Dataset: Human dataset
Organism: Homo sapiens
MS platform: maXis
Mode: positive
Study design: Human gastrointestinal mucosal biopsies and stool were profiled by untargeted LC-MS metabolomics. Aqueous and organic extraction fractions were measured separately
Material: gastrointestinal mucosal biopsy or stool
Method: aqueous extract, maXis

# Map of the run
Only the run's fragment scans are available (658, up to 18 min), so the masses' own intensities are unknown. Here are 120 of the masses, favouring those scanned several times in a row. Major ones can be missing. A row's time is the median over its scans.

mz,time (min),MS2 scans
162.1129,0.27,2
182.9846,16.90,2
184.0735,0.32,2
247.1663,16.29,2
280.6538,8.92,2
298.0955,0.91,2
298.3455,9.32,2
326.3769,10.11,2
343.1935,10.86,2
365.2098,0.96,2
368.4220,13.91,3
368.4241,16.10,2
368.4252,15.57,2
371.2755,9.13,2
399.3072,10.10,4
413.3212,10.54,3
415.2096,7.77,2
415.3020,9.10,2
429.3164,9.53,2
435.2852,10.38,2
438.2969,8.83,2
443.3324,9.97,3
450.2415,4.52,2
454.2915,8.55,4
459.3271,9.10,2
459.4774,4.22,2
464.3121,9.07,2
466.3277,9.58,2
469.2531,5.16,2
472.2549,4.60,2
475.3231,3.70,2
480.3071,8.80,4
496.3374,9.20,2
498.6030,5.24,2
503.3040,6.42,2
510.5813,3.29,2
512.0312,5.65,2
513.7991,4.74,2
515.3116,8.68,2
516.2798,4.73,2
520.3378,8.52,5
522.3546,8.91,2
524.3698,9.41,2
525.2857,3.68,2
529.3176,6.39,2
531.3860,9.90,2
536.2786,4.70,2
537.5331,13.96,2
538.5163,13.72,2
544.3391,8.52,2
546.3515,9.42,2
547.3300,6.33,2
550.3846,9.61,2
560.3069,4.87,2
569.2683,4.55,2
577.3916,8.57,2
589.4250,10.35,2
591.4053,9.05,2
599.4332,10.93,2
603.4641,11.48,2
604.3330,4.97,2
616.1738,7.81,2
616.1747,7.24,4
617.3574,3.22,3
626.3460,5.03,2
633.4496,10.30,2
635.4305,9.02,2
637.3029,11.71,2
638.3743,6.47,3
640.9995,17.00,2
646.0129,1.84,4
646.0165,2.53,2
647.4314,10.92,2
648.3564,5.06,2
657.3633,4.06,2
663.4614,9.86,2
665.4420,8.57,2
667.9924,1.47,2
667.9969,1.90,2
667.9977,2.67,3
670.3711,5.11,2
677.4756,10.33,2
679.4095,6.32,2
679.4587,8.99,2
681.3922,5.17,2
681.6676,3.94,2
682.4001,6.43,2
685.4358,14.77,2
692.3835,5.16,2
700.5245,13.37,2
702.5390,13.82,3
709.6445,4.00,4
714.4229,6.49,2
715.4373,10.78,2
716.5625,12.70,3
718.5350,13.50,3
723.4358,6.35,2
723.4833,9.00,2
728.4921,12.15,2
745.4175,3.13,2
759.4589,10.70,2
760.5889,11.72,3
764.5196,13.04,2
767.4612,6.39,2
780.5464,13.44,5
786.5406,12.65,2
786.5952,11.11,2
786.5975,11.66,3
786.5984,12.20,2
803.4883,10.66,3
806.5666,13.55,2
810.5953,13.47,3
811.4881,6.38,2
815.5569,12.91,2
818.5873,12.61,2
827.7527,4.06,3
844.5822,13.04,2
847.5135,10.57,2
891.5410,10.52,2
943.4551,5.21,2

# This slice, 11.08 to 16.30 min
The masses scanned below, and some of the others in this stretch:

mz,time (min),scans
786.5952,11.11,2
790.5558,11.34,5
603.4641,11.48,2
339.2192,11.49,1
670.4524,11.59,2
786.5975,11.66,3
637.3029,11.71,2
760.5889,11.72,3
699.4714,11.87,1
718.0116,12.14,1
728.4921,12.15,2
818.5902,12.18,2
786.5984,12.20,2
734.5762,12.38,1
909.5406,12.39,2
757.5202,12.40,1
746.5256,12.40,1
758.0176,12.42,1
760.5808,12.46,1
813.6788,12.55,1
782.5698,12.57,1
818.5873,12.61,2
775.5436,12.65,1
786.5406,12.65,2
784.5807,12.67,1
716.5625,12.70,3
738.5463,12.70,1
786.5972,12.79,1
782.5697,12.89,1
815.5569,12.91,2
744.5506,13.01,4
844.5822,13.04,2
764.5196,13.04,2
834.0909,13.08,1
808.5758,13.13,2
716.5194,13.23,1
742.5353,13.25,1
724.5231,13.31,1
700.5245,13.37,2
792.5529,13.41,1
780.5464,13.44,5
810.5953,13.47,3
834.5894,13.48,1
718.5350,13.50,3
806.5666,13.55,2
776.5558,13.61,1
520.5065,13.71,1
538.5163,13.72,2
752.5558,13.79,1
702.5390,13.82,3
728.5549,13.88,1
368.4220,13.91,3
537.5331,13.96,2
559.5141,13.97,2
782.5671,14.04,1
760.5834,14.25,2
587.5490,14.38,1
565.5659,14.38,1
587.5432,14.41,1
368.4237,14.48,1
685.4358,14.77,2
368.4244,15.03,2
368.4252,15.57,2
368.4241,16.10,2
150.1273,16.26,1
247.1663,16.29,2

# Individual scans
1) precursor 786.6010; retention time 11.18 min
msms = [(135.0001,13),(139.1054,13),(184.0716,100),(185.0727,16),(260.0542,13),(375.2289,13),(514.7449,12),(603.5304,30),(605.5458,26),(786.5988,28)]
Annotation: Fragments are those of a phosphatidylcholine. Mass fits PC 36:2, C44H84NO8P, as [M+H]+.
Fragment ions:
- 184.0716 C5H15NO4P+
- 603.5304 C39H71O4+
- 605.5458 C39H73O4+
- 786.5988 C44H85NO8P+ (precursor)

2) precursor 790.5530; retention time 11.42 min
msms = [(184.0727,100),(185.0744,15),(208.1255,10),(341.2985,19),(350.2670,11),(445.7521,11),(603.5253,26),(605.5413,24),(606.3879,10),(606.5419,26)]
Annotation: Tentative composition C42H81NO10P+. (p = 0.58).
Fragment ions:
- 184.0727 C5H15NO4P+
- 350.2670 C21H36NO3+
- 606.5419 C38H72NO4+

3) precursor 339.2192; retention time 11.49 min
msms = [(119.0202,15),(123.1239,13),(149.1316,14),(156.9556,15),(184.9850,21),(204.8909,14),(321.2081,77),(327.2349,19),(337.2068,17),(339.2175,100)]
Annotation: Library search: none. No formula scored well. Precursor loses H2O to 321.2081.

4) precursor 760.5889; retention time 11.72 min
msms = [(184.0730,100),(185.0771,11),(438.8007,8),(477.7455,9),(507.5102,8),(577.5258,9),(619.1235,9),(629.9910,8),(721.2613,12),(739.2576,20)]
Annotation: Likely the lipid PC 34:1 (C42H82NO8P, [M+H]+). This scan alone may not settle the call. (p = 0.80).
Fragment ions:
- 184.0730 C5H15NO4P+
- 507.5102 C34H67O2+
- 577.5258 C34H74O4P+

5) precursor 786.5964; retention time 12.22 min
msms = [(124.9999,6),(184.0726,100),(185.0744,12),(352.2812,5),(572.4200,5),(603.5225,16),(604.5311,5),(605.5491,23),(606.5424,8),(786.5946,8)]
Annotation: Ion formula C44H85NO8P+; adduct and structure open. (p = 0.98).
Fragment ions:
- 124.9999 C2H6O4P+
- 184.0726 C5H15NO4P+
- 352.2812 C21H38NO3+
- 604.5311 C38H70NO4+
- 605.5491 C39H73O4+
- 606.5424 C38H72NO4+
- 786.5946 C44H85NO8P+ (precursor)

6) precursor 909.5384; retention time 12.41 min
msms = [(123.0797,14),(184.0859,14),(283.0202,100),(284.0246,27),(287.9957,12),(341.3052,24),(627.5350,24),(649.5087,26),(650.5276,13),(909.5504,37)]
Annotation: Tentative composition C47H83NaO13P+. This scan alone may not settle the call. (p = 0.72).
Fragment ions:
- 123.0797 C8H11O+
- 341.3052 C21H41O3+
- 909.5504 C47H83NaO13P+ (precursor)

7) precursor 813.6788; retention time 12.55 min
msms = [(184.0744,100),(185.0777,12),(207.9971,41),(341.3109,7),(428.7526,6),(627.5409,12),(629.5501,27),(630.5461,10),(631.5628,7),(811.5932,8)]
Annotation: Likely the lipid SM 42:2;O2 (C47H93N2O6P, [M+H]+). (p = 0.74)

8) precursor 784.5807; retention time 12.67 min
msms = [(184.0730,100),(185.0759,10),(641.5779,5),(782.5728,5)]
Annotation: Likely formula C44H82NO8P ([M+H]+, ion C44H83NO8P+). (p = 0.90).
Fragment ions:
- 184.0730 C5H15NO4P+

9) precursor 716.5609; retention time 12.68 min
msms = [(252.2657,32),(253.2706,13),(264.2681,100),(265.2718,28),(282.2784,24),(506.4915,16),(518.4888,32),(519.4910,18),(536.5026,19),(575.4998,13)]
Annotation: Likely formula C40H77NO9 ([M+H]+, ion C40H78NO9+). (p = 0.95). Class: Sphingolipids.
Fragment ions:
- 252.2657 C17H34N+
- 264.2681 C18H34N+
- 282.2784 C18H36NO+
- 506.4915 C33H64NO2+
- 518.4888 C34H64NO2+
- 519.4910 C38H63+
- 536.5026 C34H66NO3+
- 575.4998 C37H67O4+

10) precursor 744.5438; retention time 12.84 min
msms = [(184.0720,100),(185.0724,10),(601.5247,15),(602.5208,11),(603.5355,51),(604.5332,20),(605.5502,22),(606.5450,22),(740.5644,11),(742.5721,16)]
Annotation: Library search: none. No formula scored well.

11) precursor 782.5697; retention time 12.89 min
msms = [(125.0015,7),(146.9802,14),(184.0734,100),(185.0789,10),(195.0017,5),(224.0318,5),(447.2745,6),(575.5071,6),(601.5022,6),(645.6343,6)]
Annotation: Tentative composition C44H81NO8P+. (p = 0.68). Class: Glycerophospholipids.
Fragment ions:
- 184.0734 C5H15NO4P+

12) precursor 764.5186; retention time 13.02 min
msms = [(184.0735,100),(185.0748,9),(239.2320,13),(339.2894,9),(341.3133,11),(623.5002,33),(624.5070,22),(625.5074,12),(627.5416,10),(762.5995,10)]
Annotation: Tentative composition C43H75NO8P+. (p = 0.77).
Fragment ions:
- 184.0735 C5H15NO4P+
- 339.2894 C21H39O3+
- 624.5070 C37H71NO4P+

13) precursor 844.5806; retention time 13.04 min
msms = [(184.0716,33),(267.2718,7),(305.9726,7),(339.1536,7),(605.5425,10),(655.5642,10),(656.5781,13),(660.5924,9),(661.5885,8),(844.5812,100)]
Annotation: The ion is best explained as C49H83NO8P+.
Fragment ions:
- 184.0716 C5H15NO4P+
- 339.1536 C14H28O7P+
- 655.5642 C43H75O4+
- 660.5924 C42H78NO4+
- 661.5885 C46H77O2+
- 844.5812 C49H83NO8P+ (precursor)

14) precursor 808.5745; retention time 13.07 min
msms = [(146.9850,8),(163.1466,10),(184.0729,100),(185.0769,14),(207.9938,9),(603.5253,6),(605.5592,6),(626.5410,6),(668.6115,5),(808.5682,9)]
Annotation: Tentative composition C42H83NO11P+. This scan alone may not settle the call. (p = 0.56).
Fragment ions:
- 146.9850 C4H4O4P+
- 163.1466 C12H19+
- 184.0729 C5H15NO4P+
- 605.5592 C36H78O4P+
Chance of each structure for C42H82NO11P [M+H]+:
- 0.22 CCCCCCCCCCCCCCCC(=O)OCC(COP(=O)([O-])OCC[N+](C)(C)C)OC(=O)CCCCCCCC1OOC(CCCCCCCC)O1
- 0.78 none of these

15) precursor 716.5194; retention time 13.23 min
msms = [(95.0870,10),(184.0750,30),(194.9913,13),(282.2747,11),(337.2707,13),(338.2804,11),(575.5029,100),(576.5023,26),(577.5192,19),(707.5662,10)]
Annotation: Ion formula C39H75NO8P+; adduct and structure open. (p = 0.98).
Fragment ions:
- 184.0750 C12H10NO+
- 337.2707 C21H37O3+
- 575.5029 C37H67O4+
- 577.5192 C37H69O4+

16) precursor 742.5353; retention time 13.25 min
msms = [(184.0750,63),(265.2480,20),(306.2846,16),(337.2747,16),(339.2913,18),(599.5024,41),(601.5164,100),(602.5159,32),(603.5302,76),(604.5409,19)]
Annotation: Ion formula C41H77NO8P+; adduct and structure open. (p = 0.98).
Fragment ions:
- 184.0750 C12H10NO+
- 337.2747 C21H37O3+
- 599.5024 C39H67O4+
- 601.5164 C39H69O4+
- 602.5159 C38H68NO4+
- 603.5302 C39H71O4+

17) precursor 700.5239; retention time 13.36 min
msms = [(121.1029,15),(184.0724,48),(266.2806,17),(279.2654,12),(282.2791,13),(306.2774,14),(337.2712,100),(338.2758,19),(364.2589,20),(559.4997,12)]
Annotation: Ion formula C39H75NO7P+; adduct and structure open. (p = 0.99). Class: Glycerophospholipids.
Fragment ions:
- 184.0724 C5H15NO4P+
- 279.2654 C19H35O+
- 282.2791 C18H36NO+
- 306.2774 C20H36NO+
- 337.2712 C21H37O3+
- 364.2589 C18H39NO4P+

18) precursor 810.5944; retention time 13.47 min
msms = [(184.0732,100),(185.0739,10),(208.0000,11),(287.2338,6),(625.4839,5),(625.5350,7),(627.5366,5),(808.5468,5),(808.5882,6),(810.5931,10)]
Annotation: Level 3: PC 38:4 | C46H84NO8P | [M+H]+.
Fragment ions:
- 184.0732 C5H15NO4P+
- 208.0000 C5H7NO6P+
- 287.2338 C20H31O+
- 627.5366 C41H71O4+

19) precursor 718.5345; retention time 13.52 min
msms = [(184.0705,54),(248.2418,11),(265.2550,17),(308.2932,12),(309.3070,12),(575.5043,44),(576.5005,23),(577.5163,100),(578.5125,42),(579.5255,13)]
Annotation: Ion formula C39H77NO8P+; adduct and structure open. (p = 0.99).
Fragment ions:
- 308.2932 C20H38NO+
- 575.5043 C37H67O4+
- 577.5163 C37H69O4+
- 578.5125 C36H68NO4+

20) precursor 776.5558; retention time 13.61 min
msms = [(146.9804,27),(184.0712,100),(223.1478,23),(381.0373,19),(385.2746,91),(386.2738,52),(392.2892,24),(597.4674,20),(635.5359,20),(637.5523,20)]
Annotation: Tentative composition C45H79NO7P+. (p = 0.64).
Fragment ions:
- 184.0712 C5H15NO4P+
- 223.1478 C17H19+
- 385.2746 C25H37O3+
- 392.2892 C20H43NO4P+
- 637.5523 C43H73O3+

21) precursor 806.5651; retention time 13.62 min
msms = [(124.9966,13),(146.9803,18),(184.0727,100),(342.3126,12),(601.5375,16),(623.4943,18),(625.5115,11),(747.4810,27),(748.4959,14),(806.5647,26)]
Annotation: Likely the lipid PC 38:6 (C46H80NO8P, [M+H]+). (p = 0.83).
Fragment ions:
- 184.0727 C5H15NO4P+
- 342.3126 C24H40N+
- 806.5647 C46H81NO8P+ (precursor)

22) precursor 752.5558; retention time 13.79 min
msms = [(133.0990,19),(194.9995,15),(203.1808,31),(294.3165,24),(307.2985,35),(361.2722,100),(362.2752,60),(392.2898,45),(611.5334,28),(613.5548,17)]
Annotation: Ion formula C43H79NO7P+; adduct and structure open. (p = 0.99). Class: Glycerophospholipids.
Fragment ions:
- 294.3165 C20H40N+
- 307.2985 C21H39O+
- 361.2722 C23H37O3+
- 392.2898 C20H43NO4P+
- 613.5548 C41H73O3+

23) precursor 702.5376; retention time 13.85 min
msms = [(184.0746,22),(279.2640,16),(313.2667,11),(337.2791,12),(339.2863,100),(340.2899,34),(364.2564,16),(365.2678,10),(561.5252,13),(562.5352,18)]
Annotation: Tentative composition C39H77NO7P+. (p = 0.74).
Fragment ions:
- 339.2863 C21H39O3+
- 365.2678 C22H37O4+
- 561.5252 C37H69O3+
- 562.5352 C33H73NO3P+

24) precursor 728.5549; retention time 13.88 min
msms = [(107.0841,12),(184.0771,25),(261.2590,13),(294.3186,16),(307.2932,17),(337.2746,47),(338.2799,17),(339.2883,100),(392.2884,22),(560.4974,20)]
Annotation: Tentative composition C41H79NO7P+. (p = 0.89).
Fragment ions:
- 107.0841 C8H11+
- 261.2590 C19H33+
- 337.2746 C21H37O3+
- 339.2883 C21H39O3+
- 392.2884 C20H43NO4P+

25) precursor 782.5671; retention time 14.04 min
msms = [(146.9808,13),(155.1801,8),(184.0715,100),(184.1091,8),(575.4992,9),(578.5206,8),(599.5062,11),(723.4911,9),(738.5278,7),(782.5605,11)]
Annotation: Likely the lipid PC 36:4 (C44H80NO8P, [M+H]+). (p = 0.74).
Fragment ions:
- 155.1801 C11H23+
- 184.0715 C5H15NO4P+
- 184.1091 C6H19NO3P+
- 575.4992 C37H67O4+
- 578.5206 C33H73NO4P+
- 723.4911 C41H72O8P+

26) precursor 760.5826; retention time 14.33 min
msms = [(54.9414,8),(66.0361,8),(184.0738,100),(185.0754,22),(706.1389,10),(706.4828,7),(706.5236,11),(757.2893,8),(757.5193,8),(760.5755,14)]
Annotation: Ion formula C42H83NO8P+; adduct and structure open. (p = 1.00) Class: Glycerophospholipids.

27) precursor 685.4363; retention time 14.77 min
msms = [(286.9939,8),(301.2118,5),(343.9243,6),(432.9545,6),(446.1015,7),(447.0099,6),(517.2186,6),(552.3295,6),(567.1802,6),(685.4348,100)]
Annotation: Ion formula C42H63NaO4P+; adduct and structure open. This ion alone may not settle the call.

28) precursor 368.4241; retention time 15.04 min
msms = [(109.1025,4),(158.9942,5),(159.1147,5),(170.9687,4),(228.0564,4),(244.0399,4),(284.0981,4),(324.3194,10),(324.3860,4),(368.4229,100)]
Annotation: Tentative composition C25H54N+.

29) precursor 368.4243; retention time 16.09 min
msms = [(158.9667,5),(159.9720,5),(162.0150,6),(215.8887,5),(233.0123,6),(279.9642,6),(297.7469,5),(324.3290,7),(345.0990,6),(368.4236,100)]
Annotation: Tentative composition C25H54N+.

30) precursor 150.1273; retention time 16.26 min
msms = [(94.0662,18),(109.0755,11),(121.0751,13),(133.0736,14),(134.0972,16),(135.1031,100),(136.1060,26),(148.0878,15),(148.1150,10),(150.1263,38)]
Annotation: Ion formula C10H16N+; adduct and structure open. (p = 0.98).
Fragment ions:
- 94.0662 C6H8N+
- 134.0972 C9H12N+
- 150.1263 C10H16N+ (precursor)

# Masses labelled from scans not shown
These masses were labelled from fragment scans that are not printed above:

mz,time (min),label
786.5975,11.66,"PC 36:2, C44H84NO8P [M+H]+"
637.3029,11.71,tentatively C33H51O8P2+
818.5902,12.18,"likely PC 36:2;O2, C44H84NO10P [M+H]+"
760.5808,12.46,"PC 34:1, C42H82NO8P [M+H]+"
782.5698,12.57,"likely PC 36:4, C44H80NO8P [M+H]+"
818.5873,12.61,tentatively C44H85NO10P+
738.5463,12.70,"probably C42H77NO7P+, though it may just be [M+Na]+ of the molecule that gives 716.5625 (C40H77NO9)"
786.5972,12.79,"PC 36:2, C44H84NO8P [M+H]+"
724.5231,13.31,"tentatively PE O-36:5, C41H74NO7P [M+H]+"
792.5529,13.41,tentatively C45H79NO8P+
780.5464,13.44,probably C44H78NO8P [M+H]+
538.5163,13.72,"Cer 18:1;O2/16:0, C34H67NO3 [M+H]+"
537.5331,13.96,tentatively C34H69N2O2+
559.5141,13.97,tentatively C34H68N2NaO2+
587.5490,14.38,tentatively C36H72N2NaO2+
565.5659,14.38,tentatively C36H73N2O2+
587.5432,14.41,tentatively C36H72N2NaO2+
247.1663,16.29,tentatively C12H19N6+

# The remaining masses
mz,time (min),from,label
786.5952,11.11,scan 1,"PC 36:2, C44H84NO8P [M+H]+"
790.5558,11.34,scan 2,tentatively C42H81NO10P+
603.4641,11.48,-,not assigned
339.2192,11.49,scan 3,not assigned
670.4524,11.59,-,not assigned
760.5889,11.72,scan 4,"likely PC 34:1, C42H82NO8P [M+H]+"
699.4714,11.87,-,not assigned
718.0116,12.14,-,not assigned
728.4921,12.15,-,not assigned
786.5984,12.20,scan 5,C44H85NO8P+
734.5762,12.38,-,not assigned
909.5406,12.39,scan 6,tentatively C47H83NaO13P+
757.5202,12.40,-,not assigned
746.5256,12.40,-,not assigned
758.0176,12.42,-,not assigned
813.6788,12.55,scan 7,"likely SM 42:2;O2, C47H93N2O6P [M+H]+"
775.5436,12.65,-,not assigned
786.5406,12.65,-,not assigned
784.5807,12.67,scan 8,probably C44H82NO8P [M+H]+
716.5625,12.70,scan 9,probably C40H77NO9 [M+H]+
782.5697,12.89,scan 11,tentatively C44H81NO8P+
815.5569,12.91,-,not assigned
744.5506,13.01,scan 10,not assigned
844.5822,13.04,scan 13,C49H83NO8P+
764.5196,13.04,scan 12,tentatively C43H75NO8P+
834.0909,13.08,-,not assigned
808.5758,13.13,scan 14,tentatively C42H83NO11P+
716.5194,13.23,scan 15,C39H75NO8P+
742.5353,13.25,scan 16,C41H77NO8P+
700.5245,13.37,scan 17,C39H75NO7P+
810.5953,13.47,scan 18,"PC 38:4, C46H84NO8P [M+H]+"
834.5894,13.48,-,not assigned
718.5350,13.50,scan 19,C39H77NO8P+
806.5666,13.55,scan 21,"likely PC 38:6, C46H80NO8P [M+H]+"
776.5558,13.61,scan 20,tentatively C45H79NO7P+
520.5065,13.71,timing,probably [M+H-H2O]+ of the molecule that gives 538.5163 (Cer 18:1;O2/16:0)
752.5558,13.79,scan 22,C43H79NO7P+
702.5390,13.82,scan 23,tentatively C39H77NO7P+
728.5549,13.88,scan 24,tentatively C41H79NO7P+
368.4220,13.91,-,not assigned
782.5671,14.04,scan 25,"likely PC 36:4, C44H80NO8P [M+H]+"
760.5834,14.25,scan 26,C42H83NO8P+
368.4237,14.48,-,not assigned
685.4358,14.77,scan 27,probably C42H63NaO4P+
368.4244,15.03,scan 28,tentatively C25H54N+
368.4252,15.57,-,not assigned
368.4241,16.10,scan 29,tentatively C25H54N+
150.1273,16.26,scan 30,C10H16N+

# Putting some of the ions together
- At 13.72 min, 2 masses probably come from one molecule, Cer 18:1;O2/16:0 (C34H67NO3): 538.5163 [M+H]+ and 520.5065 [M+H-H2O]+.